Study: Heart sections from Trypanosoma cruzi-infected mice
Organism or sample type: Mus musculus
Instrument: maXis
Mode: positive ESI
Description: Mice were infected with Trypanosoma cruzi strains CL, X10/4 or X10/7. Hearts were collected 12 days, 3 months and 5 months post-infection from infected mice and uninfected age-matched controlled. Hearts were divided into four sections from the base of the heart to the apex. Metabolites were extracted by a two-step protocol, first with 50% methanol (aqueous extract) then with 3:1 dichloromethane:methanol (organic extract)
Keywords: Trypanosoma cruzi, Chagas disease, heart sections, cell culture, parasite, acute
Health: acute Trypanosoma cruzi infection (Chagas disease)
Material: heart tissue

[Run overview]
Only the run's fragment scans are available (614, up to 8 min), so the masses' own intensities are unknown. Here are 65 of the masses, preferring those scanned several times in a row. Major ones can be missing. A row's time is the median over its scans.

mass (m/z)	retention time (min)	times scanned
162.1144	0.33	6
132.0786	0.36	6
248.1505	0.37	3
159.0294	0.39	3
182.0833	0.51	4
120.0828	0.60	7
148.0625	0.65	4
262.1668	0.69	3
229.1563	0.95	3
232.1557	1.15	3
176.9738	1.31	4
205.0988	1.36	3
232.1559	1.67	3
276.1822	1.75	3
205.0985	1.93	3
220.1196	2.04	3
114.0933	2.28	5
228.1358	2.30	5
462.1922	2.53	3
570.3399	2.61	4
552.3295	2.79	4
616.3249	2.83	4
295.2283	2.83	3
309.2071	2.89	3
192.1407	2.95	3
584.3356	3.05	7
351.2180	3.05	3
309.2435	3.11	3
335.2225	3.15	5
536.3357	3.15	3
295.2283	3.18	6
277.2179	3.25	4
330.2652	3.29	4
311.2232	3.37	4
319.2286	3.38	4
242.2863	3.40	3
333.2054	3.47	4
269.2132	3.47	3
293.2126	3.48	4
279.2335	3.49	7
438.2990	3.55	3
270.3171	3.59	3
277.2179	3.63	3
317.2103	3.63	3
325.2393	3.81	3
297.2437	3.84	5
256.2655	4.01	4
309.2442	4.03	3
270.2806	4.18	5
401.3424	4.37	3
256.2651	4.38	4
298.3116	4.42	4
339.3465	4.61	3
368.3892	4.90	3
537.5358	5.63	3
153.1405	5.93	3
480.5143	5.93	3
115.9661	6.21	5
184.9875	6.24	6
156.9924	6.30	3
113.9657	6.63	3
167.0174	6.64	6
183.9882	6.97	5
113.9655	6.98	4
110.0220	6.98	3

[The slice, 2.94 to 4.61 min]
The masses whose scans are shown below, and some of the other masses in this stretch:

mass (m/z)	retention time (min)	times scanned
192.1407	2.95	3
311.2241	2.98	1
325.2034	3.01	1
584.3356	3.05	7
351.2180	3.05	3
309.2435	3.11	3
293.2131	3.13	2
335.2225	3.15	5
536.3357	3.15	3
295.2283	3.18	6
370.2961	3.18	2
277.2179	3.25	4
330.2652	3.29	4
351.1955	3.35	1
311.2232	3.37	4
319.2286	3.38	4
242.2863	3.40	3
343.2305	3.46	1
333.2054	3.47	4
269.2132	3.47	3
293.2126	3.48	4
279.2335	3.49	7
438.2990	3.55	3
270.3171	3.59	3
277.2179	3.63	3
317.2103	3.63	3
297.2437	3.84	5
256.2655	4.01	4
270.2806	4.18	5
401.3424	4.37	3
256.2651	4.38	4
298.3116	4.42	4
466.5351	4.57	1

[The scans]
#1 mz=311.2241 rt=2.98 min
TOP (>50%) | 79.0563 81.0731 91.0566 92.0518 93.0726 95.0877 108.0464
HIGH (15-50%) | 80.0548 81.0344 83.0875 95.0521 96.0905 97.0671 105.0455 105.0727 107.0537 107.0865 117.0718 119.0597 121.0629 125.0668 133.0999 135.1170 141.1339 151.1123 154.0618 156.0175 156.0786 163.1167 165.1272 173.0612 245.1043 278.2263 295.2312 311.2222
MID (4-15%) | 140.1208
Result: Ion formula probably C18H31O4+. A better scan would help confirm this. Much of the strong signal is not assigned to this ion.

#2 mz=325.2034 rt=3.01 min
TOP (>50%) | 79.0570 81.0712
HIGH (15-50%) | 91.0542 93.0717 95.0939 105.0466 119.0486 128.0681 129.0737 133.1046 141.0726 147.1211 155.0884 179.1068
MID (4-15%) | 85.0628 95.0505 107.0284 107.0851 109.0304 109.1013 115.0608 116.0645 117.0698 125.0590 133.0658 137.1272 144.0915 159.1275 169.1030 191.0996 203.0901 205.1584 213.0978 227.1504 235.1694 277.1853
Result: The ion is C18H29O5+. A better scan would help confirm this. Much of the strong signal is not assigned to this ion.

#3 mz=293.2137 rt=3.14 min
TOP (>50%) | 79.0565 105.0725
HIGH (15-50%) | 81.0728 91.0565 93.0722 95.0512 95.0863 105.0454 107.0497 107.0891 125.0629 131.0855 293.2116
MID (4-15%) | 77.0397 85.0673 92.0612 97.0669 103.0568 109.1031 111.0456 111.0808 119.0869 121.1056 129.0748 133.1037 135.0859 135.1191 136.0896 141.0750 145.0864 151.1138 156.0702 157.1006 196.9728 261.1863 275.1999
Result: The ion is C18H29O3+. A better scan would help confirm this. Much of the strong signal is not assigned to this ion.

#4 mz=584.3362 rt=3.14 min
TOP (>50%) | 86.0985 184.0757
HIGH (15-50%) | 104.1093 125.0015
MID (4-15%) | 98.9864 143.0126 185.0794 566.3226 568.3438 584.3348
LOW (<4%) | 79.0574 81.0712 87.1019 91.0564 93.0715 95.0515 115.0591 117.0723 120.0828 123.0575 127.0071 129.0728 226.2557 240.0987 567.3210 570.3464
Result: A weak lead: LPC 22:6;O, C30H50NO8P, [M+H]+.
Peaks: 125.0015 C2H6O4P+; 184.0757 C12H10NO+; 566.3226 C30H49NO7P+ loss of H2O; 584.3348 precursor

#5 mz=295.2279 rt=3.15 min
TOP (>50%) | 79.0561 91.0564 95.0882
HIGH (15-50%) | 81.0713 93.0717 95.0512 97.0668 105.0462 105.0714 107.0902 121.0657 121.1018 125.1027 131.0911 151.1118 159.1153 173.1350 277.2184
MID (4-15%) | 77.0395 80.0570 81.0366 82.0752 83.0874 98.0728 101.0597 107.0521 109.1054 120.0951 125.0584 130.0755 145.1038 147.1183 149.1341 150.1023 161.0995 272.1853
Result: The ion is C18H31O3+. A better scan would help confirm this. Much of the strong signal is not assigned to this ion.

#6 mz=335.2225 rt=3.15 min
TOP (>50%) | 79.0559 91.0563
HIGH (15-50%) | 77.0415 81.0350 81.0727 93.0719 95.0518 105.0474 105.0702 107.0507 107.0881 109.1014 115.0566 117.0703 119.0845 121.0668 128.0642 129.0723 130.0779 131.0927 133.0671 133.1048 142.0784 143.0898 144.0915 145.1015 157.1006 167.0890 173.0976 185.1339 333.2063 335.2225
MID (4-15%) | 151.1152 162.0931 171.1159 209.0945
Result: The ion is C20H31O4+. A better scan would help confirm this. Much of the strong signal is not assigned to this ion.

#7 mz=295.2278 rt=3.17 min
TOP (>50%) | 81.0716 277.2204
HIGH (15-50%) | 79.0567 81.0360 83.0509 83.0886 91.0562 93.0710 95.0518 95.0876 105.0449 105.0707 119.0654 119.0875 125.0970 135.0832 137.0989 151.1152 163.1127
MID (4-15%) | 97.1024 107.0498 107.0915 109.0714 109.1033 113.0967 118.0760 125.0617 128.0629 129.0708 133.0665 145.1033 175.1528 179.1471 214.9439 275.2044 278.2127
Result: The ion is C18H31O3+. A better scan would help confirm this. Much of the strong signal is not assigned to this ion.

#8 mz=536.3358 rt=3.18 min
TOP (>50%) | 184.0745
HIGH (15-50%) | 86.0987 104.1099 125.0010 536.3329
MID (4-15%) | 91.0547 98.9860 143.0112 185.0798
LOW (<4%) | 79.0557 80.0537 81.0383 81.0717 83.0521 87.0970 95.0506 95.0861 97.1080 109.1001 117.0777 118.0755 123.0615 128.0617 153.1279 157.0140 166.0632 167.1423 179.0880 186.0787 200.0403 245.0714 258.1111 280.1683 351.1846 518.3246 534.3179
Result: Likely formula C26H50NO8P ([M+H]+, ion C26H51NO8P+). Class: Glycerophospholipids.
Peaks: 91.0547 C7H7+; 125.0010 C2H6O4P+; 143.0112 C2H8O5P+; 536.3329 precursor

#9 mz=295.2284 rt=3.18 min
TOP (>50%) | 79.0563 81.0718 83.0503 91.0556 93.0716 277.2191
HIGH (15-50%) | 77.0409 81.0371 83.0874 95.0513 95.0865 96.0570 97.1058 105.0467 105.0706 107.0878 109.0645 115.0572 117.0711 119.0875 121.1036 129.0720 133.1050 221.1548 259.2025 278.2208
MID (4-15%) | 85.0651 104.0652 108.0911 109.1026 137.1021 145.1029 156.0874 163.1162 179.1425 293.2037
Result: The ion is C18H31O3+. A better scan would help confirm this. Much of the strong signal is not assigned to this ion.

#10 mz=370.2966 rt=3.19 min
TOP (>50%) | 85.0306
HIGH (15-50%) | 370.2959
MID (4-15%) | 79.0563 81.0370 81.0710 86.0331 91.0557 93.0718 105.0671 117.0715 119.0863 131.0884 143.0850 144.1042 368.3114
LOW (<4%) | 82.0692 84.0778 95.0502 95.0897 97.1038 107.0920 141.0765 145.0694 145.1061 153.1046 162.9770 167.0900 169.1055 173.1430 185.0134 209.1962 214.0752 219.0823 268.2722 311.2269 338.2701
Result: The ion is C21H40NO4+. Much of the strong signal is not assigned to this ion.

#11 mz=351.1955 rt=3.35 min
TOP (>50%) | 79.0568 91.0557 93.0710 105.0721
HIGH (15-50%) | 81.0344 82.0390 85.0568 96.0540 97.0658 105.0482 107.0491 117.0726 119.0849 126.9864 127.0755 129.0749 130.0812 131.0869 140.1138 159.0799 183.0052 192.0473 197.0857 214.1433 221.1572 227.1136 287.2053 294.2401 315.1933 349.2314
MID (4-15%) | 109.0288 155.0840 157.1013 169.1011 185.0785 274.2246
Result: Ion formula probably C18H32KO4+. Another ion of the same compound would help confirm this. Much of the strong signal is not assigned to this ion.

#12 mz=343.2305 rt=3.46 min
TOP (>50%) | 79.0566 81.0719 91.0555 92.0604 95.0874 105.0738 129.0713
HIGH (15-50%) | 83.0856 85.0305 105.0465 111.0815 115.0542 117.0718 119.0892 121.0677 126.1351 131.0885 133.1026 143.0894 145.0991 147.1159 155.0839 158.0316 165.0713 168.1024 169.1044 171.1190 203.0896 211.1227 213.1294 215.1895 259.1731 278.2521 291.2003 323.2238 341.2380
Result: Ion formula probably C22H31O3+. A better scan would help confirm this. Much of the strong signal is not assigned to this ion.

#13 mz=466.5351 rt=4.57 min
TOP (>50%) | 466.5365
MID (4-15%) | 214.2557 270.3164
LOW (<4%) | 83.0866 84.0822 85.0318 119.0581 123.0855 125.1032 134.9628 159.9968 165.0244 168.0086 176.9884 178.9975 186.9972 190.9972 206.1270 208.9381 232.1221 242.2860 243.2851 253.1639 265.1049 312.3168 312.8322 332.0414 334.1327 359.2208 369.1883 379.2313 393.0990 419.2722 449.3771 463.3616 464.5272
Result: Ion formula probably C32H68N+.

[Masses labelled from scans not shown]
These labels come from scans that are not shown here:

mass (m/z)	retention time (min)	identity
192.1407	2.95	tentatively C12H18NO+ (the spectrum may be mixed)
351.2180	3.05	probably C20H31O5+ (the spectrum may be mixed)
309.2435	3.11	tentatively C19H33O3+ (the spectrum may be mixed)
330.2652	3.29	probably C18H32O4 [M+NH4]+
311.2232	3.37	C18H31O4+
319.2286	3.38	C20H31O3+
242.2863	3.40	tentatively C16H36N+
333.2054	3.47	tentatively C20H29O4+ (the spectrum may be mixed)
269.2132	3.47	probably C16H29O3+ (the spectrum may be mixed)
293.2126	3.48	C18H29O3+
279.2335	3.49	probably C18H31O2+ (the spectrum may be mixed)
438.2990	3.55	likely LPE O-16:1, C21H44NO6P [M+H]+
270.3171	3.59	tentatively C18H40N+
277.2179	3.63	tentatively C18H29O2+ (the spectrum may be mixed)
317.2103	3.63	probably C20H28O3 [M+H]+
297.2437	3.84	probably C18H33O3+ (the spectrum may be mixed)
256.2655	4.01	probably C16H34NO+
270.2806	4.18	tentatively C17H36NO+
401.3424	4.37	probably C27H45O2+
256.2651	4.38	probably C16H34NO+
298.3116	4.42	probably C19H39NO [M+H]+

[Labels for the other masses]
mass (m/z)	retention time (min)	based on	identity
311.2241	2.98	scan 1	tentatively C18H31O4+ (the spectrum may be mixed)
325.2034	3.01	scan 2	probably C18H29O5+ (the spectrum may be mixed)
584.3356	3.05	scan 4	tentatively LPC 22:6;O, C30H50NO8P [M+H]+
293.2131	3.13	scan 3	probably C18H29O3+ (the spectrum may be mixed)
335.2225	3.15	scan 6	probably C20H31O4+ (the spectrum may be mixed)
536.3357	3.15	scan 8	probably C26H50NO8P [M+H]+
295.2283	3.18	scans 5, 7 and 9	probably C18H31O3+ (the spectrum may be mixed)
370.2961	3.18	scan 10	probably C21H40NO4+ (the spectrum may be mixed)
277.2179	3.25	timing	probably [M+H-2H2O]+ of the molecule that gives 330.2652 (C18H32O4)
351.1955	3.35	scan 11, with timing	probably [M+K]+ of the molecule that gives 330.2652 (C18H32O4)
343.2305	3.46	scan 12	tentatively C22H31O3+ (the spectrum may be mixed)
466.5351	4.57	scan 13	tentatively C32H68N+

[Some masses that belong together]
- At 3.29 min, 3 masses probably come from one molecule, C18H32O4: 330.2652 [M+NH4]+, 351.1955 [M+K]+ and 277.2179 [M+H-2H2O]+.